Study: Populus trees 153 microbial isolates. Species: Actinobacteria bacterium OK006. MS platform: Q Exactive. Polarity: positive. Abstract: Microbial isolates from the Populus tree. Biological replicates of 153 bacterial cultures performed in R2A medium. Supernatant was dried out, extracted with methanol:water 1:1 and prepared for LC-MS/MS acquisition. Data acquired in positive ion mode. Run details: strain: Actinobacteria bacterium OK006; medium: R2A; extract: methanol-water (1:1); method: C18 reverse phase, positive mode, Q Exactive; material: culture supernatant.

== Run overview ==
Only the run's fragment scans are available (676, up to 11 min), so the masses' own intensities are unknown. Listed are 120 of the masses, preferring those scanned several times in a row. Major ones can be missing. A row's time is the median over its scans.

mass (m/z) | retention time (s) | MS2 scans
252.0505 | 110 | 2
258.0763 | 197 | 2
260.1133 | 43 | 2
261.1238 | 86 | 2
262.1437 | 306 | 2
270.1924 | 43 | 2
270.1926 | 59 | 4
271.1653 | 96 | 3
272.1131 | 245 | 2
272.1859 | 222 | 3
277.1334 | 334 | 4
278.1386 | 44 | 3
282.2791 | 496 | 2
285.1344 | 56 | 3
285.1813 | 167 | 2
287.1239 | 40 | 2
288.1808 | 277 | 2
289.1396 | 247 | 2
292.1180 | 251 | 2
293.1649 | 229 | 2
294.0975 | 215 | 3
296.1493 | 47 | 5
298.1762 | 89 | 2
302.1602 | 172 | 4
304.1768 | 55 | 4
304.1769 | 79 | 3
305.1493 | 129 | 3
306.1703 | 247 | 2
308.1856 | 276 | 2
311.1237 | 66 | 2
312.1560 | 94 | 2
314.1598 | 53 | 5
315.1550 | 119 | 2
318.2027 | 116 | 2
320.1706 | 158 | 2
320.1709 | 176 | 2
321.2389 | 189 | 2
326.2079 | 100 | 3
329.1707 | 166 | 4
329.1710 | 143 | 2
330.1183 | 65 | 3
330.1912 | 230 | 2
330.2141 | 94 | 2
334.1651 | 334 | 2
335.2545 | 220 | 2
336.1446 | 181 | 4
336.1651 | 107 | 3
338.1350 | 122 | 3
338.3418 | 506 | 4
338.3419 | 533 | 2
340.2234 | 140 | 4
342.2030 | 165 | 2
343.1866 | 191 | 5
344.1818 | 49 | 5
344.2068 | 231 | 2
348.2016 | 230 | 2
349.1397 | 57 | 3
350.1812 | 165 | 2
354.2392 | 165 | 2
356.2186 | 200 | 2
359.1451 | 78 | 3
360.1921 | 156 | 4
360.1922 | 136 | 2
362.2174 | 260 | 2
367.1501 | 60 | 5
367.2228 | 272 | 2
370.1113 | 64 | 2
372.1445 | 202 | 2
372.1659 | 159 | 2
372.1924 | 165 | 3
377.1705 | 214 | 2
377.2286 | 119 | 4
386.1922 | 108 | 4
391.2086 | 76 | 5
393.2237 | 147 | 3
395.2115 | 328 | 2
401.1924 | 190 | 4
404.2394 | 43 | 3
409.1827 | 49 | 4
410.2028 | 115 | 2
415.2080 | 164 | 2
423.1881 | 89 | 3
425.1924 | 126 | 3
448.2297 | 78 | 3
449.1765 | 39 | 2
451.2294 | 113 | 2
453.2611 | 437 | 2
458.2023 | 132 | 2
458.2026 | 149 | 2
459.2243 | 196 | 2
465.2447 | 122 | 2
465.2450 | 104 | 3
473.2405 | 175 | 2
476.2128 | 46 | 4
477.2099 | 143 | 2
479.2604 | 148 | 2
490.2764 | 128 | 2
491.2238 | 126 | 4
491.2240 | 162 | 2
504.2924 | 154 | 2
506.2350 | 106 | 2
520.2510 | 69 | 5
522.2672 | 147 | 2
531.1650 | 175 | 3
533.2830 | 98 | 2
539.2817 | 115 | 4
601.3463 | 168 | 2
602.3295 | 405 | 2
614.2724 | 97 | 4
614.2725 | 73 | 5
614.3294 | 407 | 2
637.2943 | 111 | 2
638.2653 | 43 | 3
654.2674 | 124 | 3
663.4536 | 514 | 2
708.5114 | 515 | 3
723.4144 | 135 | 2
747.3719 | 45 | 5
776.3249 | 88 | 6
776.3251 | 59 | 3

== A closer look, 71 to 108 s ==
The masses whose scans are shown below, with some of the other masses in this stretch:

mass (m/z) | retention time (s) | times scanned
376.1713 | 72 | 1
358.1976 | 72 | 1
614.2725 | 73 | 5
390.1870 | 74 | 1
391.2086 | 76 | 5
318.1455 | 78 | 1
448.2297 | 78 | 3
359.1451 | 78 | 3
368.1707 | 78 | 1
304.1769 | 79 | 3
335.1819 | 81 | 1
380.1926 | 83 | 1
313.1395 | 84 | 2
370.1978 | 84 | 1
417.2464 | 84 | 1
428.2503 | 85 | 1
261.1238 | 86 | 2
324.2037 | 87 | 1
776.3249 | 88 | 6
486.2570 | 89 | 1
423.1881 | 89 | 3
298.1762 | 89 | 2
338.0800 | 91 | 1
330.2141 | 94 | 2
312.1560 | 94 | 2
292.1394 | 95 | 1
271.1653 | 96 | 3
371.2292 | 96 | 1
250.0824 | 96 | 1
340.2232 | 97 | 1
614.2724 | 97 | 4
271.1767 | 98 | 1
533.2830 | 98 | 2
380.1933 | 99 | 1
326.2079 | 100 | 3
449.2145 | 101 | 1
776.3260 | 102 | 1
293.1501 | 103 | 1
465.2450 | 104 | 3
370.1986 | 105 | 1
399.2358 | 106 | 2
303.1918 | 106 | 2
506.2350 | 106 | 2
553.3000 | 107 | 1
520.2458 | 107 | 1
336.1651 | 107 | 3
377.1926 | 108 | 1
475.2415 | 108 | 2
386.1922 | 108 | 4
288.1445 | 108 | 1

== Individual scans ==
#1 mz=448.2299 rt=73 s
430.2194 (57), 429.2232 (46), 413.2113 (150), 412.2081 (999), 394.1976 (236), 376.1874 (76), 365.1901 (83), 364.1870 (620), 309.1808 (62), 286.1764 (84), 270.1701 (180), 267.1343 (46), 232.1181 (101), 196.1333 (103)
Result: C19H34N3O9+; most likely C19H33N3O9 as [M+H]+. No structure assigned. Likely class: Carboxylic acids and derivatives.
Peaks: 196.1333: C11H18NO2+; 232.1181: C10H18NO5+; 267.1343: C13H19N2O4+; 270.1701: C14H24NO4+; 286.1764: C13H24N3O4+; 309.1808: C16H25N2O4+; 364.1870: C18H26N3O5+; 376.1874: C19H26N3O5+; 394.1976: C19H28N3O6+ loss of 3 H2O; 412.2081: C19H30N3O7+ loss of 2 H2O; 430.2194: C19H32N3O8+ loss of H2O

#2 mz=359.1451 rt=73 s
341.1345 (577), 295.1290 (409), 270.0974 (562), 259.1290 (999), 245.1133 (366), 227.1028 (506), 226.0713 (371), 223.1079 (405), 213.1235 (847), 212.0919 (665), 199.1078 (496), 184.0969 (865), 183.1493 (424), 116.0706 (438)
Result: C15H23N2O8+; most likely C15H22N2O8 as [M+H]+. No structure assigned. Likely class: Carboxylic acids and derivatives.
Peaks: 116.0706: C5H10NO2+; 183.1493: C10H19N2O+; 184.0969: C9H14NO3+; 199.1078: C9H15N2O3+; 212.0919: C10H14NO4+; 213.1235: C10H17N2O3+; 223.1079: C11H15N2O3+; 226.0713: C10H12NO5+; 227.1028: C10H15N2O4+; 245.1133: C10H17N2O5+; 259.1290: C11H19N2O5+; 270.0974: C12H16NO6+ loss of C3H7NO2; 295.1290: C14H19N2O5+ loss of CH2O2 + H2O; 341.1345: C15H21N2O7+ loss of H2O

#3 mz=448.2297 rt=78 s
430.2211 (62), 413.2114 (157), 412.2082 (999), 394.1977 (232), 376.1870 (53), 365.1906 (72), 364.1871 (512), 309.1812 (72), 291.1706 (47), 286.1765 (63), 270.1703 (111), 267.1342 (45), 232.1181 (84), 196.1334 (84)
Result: C19H34N3O9+; most likely C19H33N3O9 as [M+H]+. No structure assigned. Likely class: Carboxylic acids and derivatives.
Peaks: 196.1334: C11H18NO2+; 232.1181: C10H18NO5+; 267.1342: C13H19N2O4+; 270.1703: C14H24NO4+; 286.1765: C13H24N3O4+; 291.1706: C16H23N2O3+; 309.1812: C16H25N2O4+; 364.1871: C18H26N3O5+; 376.1870: C19H26N3O5+; 394.1977: C19H28N3O6+ loss of 3 H2O; 412.2082: C19H30N3O7+ loss of 2 H2O

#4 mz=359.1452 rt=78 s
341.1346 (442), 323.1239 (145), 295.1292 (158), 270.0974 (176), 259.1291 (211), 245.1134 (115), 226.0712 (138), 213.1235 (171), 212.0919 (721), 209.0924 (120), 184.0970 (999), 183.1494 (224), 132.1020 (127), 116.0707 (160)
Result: C15H23N2O8+; most likely C15H22N2O8 as [M+H]+. No structure assigned. Likely class: Carboxylic acids and derivatives.
Peaks: 116.0707: C5H10NO2+; 132.1020: C6H14NO2+; 183.1494: C10H19N2O+; 184.0970: C9H14NO3+; 209.0924: C10H13N2O3+; 212.0919: C10H14NO4+; 213.1235: C10H17N2O3+; 226.0712: C10H12NO5+; 245.1134: C10H17N2O5+; 259.1291: C11H19N2O5+; 270.0974: C12H16NO6+ loss of C3H7NO2; 295.1292: C14H19N2O5+ loss of CH2O2 + H2O; 323.1239: C15H19N2O6+ loss of 2 H2O; 341.1346: C15H21N2O7+ loss of H2O

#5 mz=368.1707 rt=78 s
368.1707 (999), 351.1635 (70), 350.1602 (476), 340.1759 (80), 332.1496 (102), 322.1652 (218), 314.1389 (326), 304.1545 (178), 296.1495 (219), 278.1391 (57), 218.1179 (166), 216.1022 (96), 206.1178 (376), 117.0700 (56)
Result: Composition C18H26NO7+; not identified further.
Peaks: 117.0700: C9H9+; 206.1178: C12H16NO2+; 216.1022: C13H14NO2+; 218.1179: C13H16NO2+; 278.1391: C15H20NO4+ loss of C3H6O3; 296.1495: C15H22NO5+ loss of C3H4O2; 304.1545: C17H22NO4+ loss of CH2O2 + H2O; 314.1389: C18H20NO4+ loss of 3 H2O; 322.1652: C17H24NO5+ loss of CH2O2; 332.1496: C18H22NO5+ loss of 2 H2O; 340.1759: C17H26NO6+ loss of CO; 350.1602: C18H24NO6+ loss of H2O; 368.1707: C18H26NO7+ (precursor)

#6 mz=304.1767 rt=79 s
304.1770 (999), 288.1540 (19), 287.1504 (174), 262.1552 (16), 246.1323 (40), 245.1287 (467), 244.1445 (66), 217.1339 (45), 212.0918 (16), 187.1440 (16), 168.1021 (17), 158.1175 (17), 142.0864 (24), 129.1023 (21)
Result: Tentatively N=C(N)NCCCC1NC(=O)C(Cc2ccccc2)NC1=O or a related isomer (C15H21N5O2, [M+H]+).
Peaks: 129.1023: C6H13N2O+; 142.0864: C7H12NO2+; 217.1339: C13H17N2O+ loss of C2H5N3O; 244.1445: C14H18N3O+ loss of CH4N2O; 245.1287: C14H17N2O2+ loss of CH5N3; 287.1504: C15H19N4O2+ loss of NH3; 304.1770: C15H22N5O2+ (precursor)

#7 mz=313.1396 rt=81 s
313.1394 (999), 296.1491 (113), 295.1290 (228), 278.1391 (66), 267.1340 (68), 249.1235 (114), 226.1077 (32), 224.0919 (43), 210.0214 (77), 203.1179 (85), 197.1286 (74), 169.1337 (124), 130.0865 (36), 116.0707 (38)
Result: Tentative composition C14H21N2O6+.
Peaks: 116.0707: C5H10NO2+; 130.0865: C6H12NO2+; 169.1337: C9H17N2O+; 197.1286: C10H17N2O2+; 203.1179: C12H15N2O+; 224.0919: C11H14NO4+ loss of C3H7NO2; 226.1077: C11H16NO4+ loss of C3H5NO2; 249.1235: C13H17N2O3+ loss of CH2O2 + H2O; 267.1340: C13H19N2O4+ loss of CH2O2; 295.1290: C14H19N2O5+ loss of H2O; 313.1394: C14H21N2O6+ (precursor)

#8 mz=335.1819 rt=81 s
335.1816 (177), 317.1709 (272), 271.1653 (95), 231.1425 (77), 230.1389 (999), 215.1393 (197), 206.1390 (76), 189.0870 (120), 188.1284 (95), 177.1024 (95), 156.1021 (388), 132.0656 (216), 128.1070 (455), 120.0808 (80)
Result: C14H27N2O7+; most likely C14H26N2O7 as [M+H]+. No structure assigned.
Peaks: 120.0808: C8H10N+; 128.1070: C7H14NO+; 132.0656: C5H10NO3+; 156.1021: C8H14NO2+; 177.1024: C10H13N2O+; 188.1284: C9H18NO3+; 189.0870: C7H13N2O4+; 206.1390: C9H20NO4+; 215.1393: C10H19N2O3+; 230.1389: C11H20NO4+; 271.1653: C13H23N2O4+ loss of CH2O2 + H2O; 317.1709: C14H25N2O6+ loss of H2O; 335.1816: C14H27N2O7+ (precursor)

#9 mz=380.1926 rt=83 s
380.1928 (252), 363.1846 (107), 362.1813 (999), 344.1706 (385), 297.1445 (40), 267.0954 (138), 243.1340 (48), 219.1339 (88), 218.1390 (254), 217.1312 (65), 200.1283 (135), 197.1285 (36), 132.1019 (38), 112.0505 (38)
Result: Precursor loses H2O to 362.1813, 2 H2O to 344.1706, C6H10O5 to 218.1390, C6H12O6 to 200.1283. Ranked ion formulas (unconfirmed): C16H30NO9+, score 0.59. If right, neutral C16H29NO9, [M+H]+. Under C16H30NO9+: fragment formulas: 362.1813 C16H28NO8+, 344.1706 C16H26NO7+, 218.1390 C10H20NO4+, 200.1283 C10H18NO3+.

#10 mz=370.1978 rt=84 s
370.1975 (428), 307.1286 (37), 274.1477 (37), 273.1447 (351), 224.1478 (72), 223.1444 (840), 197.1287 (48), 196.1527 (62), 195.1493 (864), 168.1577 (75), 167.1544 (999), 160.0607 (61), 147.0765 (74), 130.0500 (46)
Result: C17H28N3O6+; most likely C17H27N3O6 as [M+H]+. No structure assigned.
Peaks: 130.0500: C5H8NO3+; 147.0765: C5H11N2O3+; 160.0607: C6H10NO4+; 167.1544: C10H19N2+; 195.1493: C11H19N2O+; 197.1287: C10H17N2O2+; 223.1444: C12H19N2O2+; 273.1447: C12H21N2O5+ loss of C5H7NO; 370.1975: C17H28N3O6+ (precursor)

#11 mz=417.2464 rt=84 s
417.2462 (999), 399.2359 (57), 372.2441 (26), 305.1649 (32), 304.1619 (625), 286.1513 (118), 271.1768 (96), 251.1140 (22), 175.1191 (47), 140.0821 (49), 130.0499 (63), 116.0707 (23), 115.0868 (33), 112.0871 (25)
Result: Tentative composition C17H33N6O6+.
Peaks: 115.0868: C5H11N2O+; 130.0499: C5H8NO3+; 140.0821: C6H10N3O+; 175.1191: C6H15N4O2+; 271.1768: C12H23N4O3+; 286.1513: C11H20N5O4+; 304.1619: C11H22N5O5+; 399.2359: C17H31N6O5+ loss of H2O; 417.2462: C17H33N6O6+ (precursor)

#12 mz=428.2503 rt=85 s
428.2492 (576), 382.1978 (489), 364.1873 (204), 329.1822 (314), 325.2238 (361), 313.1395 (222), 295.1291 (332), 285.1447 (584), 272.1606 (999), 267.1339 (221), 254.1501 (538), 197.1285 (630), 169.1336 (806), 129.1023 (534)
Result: C19H34N5O6+; most likely C19H33N5O6 as [M+H]+. No structure assigned. Likely class: Polypeptides.
Possible structures for C19H33N5O6 [M+H]+ (probability): CC(C)C(N)C(=O)NCC(=O)N1CCCC1C(=O)NC(C(=O)NCC(=O)O)C(C)C (in silico): 0.16; CC(C)C(N)C(=O)N1CCCC1C(=O)NCC(=O)NC(C(=O)NCC(=O)O)C(C)C: 0.05; not listed: 0.79
Peaks: 129.1023: C6H13N2O+; 169.1336: C9H17N2O+; 197.1285: C10H17N2O2+; 254.1501: C12H20N3O3+; 267.1339: C13H19N2O4+; 272.1606: C12H22N3O4+; 285.1447: C13H21N2O5+; 295.1291: C14H19N2O5+; 313.1395: C14H21N2O6+; 325.2238: C16H29N4O3+; 329.1822: C14H25N4O5+ loss of C5H9NO; 364.1873: C18H26N3O5+; 382.1978: C18H28N3O6+ loss of CH6N2; 428.2492: C19H34N5O6+ (precursor)

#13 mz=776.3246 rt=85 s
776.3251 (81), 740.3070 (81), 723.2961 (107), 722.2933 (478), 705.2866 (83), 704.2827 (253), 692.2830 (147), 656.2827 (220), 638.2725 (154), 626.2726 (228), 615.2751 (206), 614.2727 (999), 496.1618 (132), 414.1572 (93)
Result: Precursor loses 3 H2O to 722.2933, C6H10O5 to 614.2727.

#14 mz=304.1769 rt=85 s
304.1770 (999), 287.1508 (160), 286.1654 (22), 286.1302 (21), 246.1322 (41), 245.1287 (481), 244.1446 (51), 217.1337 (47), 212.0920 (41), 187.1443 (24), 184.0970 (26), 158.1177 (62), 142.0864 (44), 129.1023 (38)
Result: Tentatively N=C(N)NCCCC1NC(=O)C(Cc2ccccc2)NC1=O or a related isomer (C15H21N5O2, [M+H]+).
Peaks: 129.1023: C6H13N2O+; 142.0864: C7H12NO2+; 158.1177: C8H16NO2+; 187.1443: C9H19N2O2+; 217.1337: C13H17N2O+ loss of C2H5N3O; 244.1446: C14H18N3O+ loss of CH4N2O; 245.1287: C14H17N2O2+ loss of CH5N3; 286.1654: C15H20N5O+ loss of H2O; 287.1508: C15H19N4O2+ loss of NH3; 304.1770: C15H22N5O2+ (precursor)

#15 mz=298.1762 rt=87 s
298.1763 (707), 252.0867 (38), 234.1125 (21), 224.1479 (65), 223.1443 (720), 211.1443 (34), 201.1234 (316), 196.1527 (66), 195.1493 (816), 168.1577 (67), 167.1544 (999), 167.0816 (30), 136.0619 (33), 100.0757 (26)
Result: Tentative composition C14H24N3O4+.
Peaks: 167.1544: C10H19N2+; 195.1493: C11H19N2O+; 201.1234: C9H17N2O3+ loss of C5H7NO; 223.1443: C12H19N2O2+ loss of C2H5NO2; 298.1763: C14H24N3O4+ (precursor)

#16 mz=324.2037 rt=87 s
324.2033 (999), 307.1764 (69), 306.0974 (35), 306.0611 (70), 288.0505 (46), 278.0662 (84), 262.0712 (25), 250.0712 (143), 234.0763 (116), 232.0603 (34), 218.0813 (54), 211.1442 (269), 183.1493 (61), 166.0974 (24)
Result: Precursor loses NH3 to 307.1764. Fragments with one fitting formula: 166.0974 C8H12N3O+.

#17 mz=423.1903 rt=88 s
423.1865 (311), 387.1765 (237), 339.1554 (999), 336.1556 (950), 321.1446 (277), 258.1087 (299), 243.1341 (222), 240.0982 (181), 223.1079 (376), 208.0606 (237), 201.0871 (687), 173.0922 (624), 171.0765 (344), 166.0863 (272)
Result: Fragments with one fitting formula: 173.0922 C7H13N2O3+, 171.0765 C7H11N2O3+.

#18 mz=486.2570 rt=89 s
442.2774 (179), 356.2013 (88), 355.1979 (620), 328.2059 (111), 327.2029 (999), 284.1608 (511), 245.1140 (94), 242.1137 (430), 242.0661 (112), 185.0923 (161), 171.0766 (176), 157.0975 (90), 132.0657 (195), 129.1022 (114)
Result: C21H36N5O8+; most likely C21H35N5O8 as [M+H]+. No structure assigned. Likely class: Carboxylic acids and derivatives.
Peaks: 129.1022: C6H13N2O+; 132.0657: C5H10NO3+; 157.0975: C7H13N2O2+; 171.0766: C7H11N2O3+; 185.0923: C8H13N2O3+; 242.0661: C10H12NO6+; 242.1137: C10H16N3O4+; 245.1140: C10H17N2O5+; 284.1608: C13H22N3O4+; 355.1979: C16H27N4O5+

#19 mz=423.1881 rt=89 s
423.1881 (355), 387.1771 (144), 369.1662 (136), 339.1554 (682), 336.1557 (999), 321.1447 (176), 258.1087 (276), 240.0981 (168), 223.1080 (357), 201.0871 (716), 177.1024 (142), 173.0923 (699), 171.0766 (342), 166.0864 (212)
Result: C19H27N4O7+; most likely C19H26N4O7 as [M+H]+. No structure assigned.
Possible structures for C19H26N4O7 [M+H]+ (probability): NC(CO)C(=O)N1CC(O)CC1C(=O)NCC(=O)NC(Cc1ccccc1)C(=O)O (in silico): 0.10; not listed: 0.90
Peaks: 166.0864: C9H12NO2+; 171.0766: C7H11N2O3+; 173.0923: C7H13N2O3+; 177.1024: C10H13N2O+; 201.0871: C8H13N2O4+; 223.1080: C11H15N2O3+; 240.0981: C10H14N3O4+; 258.1087: C10H16N3O5+; 321.1447: C16H21N2O5+; 336.1557: C16H22N3O5+ loss of C3H5NO2; 339.1554: C16H23N2O6+ loss of C3H4N2O; 369.1662: C17H25N2O7+ loss of C2H2N2; 423.1881: C19H27N4O7+ (precursor)

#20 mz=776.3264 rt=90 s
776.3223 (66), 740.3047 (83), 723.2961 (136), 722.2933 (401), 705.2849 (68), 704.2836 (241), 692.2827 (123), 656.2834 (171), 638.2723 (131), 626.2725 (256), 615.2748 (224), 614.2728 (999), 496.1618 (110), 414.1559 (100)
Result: Precursor loses 3 H2O to 722.2933, C6H10O5 to 614.2728.

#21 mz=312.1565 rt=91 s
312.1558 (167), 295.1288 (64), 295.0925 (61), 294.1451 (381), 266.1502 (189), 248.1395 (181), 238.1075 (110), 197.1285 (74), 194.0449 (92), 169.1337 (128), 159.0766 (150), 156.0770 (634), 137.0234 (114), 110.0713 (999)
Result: C14H22N3O5+; most likely C14H21N3O5 as [M+H]+. No structure assigned.
Peaks: 110.0713: C5H8N3+; 137.0234: C7H5O3+; 156.0770: C6H10N3O2+; 159.0766: C6H11N2O3+; 169.1337: C9H17N2O+; 194.0449: C9H8NO4+; 197.1285: C10H17N2O2+; 238.1075: C12H16NO4+ loss of C2H6N2O; 248.1395: C13H18N3O2+ loss of CH2O2 + H2O; 266.1502: C13H20N3O3+ loss of CH2O2; 294.1451: C14H20N3O4+ loss of H2O; 295.1288: C14H19N2O5+ loss of NH3; 312.1558: C14H22N3O5+ (precursor)

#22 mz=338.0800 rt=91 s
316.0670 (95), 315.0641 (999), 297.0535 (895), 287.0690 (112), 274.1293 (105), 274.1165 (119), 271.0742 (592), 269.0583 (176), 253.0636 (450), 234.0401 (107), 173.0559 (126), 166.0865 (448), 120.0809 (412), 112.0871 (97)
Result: Fragments with one fitting formula: 173.0559 C6H9N2O4+, 120.0809 C8H10N+, 112.0871 C5H10N3+. Often a marker: 120.0809 (phenylalanine immonium); isomers are possible.

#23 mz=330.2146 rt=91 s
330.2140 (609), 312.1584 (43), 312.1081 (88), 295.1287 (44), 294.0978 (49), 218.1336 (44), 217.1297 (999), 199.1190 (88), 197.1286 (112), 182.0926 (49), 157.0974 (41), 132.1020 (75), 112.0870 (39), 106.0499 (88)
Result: C14H28N5O4+; most likely C14H27N5O4 as [M+H]+. No structure assigned. This scan alone may not settle the call.
Peaks: 106.0499: C3H8NO3+; 132.1020: C6H14NO2+; 157.0974: C7H13N2O2+; 182.0926: C8H12N3O2+; 197.1286: C10H17N2O2+; 199.1190: C8H15N4O2+; 217.1297: C8H17N4O3+; 330.2140: C14H28N5O4+ (precursor)

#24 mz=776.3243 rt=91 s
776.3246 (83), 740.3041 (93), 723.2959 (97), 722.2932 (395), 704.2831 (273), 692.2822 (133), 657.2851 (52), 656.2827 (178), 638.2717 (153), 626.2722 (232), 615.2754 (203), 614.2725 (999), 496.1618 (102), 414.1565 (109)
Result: Precursor loses 3 H2O to 722.2932, C6H10O5 to 614.2725.

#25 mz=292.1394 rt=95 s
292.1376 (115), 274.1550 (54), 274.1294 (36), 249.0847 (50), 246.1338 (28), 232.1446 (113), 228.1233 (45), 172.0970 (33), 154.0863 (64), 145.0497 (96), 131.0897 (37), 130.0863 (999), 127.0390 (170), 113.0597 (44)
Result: C12H22NO7+; most likely C12H21NO7 as [M+H]+. No structure assigned.
Peaks: 113.0597: C6H9O2+; 127.0390: C6H7O3+; 130.0863: C6H12NO2+; 145.0497: C6H9O4+; 154.0863: C8H12NO2+; 228.1233: C11H18NO4+ loss of CH2O2 + H2O; 292.1376: C12H22NO7+ (precursor)

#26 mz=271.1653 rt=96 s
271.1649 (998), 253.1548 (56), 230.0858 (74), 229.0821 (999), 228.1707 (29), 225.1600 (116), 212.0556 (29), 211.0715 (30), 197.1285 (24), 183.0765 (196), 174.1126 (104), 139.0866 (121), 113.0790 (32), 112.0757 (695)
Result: C13H23N2O4+; most likely C13H22N2O4 as [M+H]+. No structure assigned. Likely class: Carboxylic acids and derivatives.
Peaks: 112.0757: C6H10NO+; 139.0866: C7H11N2O+; 174.1126: C8H16NO3+ loss of C5H7NO; 183.0765: C8H11N2O3+ loss of C5H12O; 225.1600: C12H21N2O2+ loss of CH2O2; 253.1548: C13H21N2O3+ loss of H2O; 271.1649: C13H23N2O4+ (precursor)

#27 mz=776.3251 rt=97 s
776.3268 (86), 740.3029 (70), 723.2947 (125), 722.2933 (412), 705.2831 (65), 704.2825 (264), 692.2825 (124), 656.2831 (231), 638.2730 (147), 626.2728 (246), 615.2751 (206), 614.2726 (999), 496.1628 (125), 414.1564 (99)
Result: Precursor loses 3 H2O to 722.2933, C6H10O5 to 614.2726.

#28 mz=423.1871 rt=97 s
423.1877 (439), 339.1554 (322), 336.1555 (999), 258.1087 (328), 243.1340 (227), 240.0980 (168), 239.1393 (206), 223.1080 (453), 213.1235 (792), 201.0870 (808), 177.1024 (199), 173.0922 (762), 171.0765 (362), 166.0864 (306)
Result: C19H27N4O7+; most likely C19H26N4O7 as [M+H]+. No structure assigned.
Possible structures for C19H26N4O7 [M+H]+ (probability): NC(CO)C(=O)N1CC(O)CC1C(=O)NCC(=O)NC(Cc1ccccc1)C(=O)O (in silico): 0.10; not listed: 0.90
Peaks: 166.0864: C9H12NO2+; 171.0765: C7H11N2O3+; 173.0922: C7H13N2O3+; 177.1024: C10H13N2O+; 201.0870: C8H13N2O4+; 213.1235: C10H17N2O3+; 223.1080: C11H15N2O3+; 239.1393: C12H19N2O3+; 240.0980: C10H14N3O4+; 243.1340: C11H19N2O4+; 258.1087: C10H16N3O5+; 336.1555: C16H22N3O5+ loss of C3H5NO2; 339.1554: C16H23N2O6+ loss of C3H4N2O; 423.1877: C19H27N4O7+ (precursor)

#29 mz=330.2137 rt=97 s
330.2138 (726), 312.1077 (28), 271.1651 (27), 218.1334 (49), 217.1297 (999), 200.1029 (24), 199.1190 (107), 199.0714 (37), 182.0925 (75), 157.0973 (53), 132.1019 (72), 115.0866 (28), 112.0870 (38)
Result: Tentative composition C14H28N5O4+.
Peaks: 132.1019: C6H14NO2+; 157.0973: C7H13N2O2+; 182.0925: C8H12N3O2+; 199.1190: C8H15N4O2+; 217.1297: C8H17N4O3+; 330.2138: C14H28N5O4+ (precursor)

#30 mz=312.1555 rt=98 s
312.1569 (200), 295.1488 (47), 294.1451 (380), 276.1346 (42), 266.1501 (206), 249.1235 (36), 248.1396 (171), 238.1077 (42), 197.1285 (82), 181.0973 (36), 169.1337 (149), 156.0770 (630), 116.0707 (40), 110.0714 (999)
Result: Level 3: related to the [M+H]+ ion of 3-hydroxybutyroyl histidine, CC(O)CC(=O)NC(Cc1c[nH]cn1)C(=O)O, with +C4H6O (+70.0419 Da). Formula C14H21N3O5, [M+H]+. The link is tentative.
Peaks: 110.0714: C5H8N3+; 156.0770: C6H10N3O2+; 181.0973: C9H13N2O2+; 248.1396: C13H18N3O2+ loss of CH2O2 + H2O; 266.1501: C13H20N3O3+ loss of CH2O2; 276.1346: C14H18N3O3+ loss of 2 H2O; 294.1451: C14H20N3O4+ loss of H2O; 312.1569: C14H22N3O5+ (precursor)

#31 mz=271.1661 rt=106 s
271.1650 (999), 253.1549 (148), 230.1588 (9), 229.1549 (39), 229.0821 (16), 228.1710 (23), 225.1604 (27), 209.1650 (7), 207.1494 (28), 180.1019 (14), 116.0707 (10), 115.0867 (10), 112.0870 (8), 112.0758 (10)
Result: C13H23N2O4+; most likely C13H22N2O4 as [M+H]+. No structure assigned. Likely class: Carboxylic acids and derivatives. This scan alone may not settle the call.
Peaks: 112.0758: C6H10NO+; 115.0867: C5H11N2O+; 116.0707: C5H10NO2+; 180.1019: C10H14NO2+ loss of C3H9NO2; 207.1494: C12H19N2O+ loss of CH2O2 + H2O; 209.1650: C12H21N2O+ loss of CH2O3; 225.1604: C12H21N2O2+ loss of CH2O2; 229.1549: C11H21N2O3+ loss of C2H2O; 253.1549: C13H21N2O3+ loss of H2O; 271.1650: C13H23N2O4+ (precursor)

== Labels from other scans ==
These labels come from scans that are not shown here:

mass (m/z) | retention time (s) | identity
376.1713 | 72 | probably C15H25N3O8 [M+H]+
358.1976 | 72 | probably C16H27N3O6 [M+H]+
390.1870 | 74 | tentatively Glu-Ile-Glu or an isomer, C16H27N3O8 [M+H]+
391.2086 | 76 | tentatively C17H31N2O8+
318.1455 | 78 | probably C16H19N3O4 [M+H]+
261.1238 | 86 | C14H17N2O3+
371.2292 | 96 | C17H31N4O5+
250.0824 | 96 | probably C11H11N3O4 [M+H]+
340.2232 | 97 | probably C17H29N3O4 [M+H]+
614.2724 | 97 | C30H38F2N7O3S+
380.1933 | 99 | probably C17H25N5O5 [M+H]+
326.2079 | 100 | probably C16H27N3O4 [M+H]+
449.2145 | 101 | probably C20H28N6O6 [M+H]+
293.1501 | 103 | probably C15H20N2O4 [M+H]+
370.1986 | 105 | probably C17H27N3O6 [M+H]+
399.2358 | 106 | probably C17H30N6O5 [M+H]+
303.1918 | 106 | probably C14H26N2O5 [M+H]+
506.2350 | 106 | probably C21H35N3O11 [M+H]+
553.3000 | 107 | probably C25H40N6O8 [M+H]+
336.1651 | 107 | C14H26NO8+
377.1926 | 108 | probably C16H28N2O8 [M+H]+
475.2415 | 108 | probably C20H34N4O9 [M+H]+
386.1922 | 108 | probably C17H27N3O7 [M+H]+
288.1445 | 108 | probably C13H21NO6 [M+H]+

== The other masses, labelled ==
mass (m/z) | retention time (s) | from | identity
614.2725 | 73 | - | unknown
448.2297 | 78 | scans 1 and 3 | probably C19H33N3O9 [M+H]+
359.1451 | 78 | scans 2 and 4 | probably C15H22N2O8 [M+H]+
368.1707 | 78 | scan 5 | C18H26NO7+
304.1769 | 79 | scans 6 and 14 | tentatively N=C(N)NCCCC1NC(=O)C(Cc2ccccc2)NC1=O or an isomer, C15H21N5O2 [M+H]+
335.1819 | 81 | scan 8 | probably C14H26N2O7 [M+H]+
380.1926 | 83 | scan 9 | unknown
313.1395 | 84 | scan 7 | tentatively C14H21N2O6+
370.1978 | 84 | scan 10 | probably C17H27N3O6 [M+H]+
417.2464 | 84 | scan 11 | tentatively C17H33N6O6+
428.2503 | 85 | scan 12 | probably C19H33N5O6 [M+H]+
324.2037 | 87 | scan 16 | unknown
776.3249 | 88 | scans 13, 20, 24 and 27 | unknown
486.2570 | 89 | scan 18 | probably C21H35N5O8 [M+H]+
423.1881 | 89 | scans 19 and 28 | probably C19H26N4O7 [M+H]+
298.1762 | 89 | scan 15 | tentatively C14H24N3O4+
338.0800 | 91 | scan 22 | unknown
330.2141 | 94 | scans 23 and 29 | probably C14H27N5O4 [M+H]+
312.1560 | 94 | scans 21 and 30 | probably C14H21N3O5 [M+H]+
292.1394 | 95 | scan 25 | probably C12H21NO7 [M+H]+
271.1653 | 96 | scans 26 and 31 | probably C13H22N2O4 [M+H]+
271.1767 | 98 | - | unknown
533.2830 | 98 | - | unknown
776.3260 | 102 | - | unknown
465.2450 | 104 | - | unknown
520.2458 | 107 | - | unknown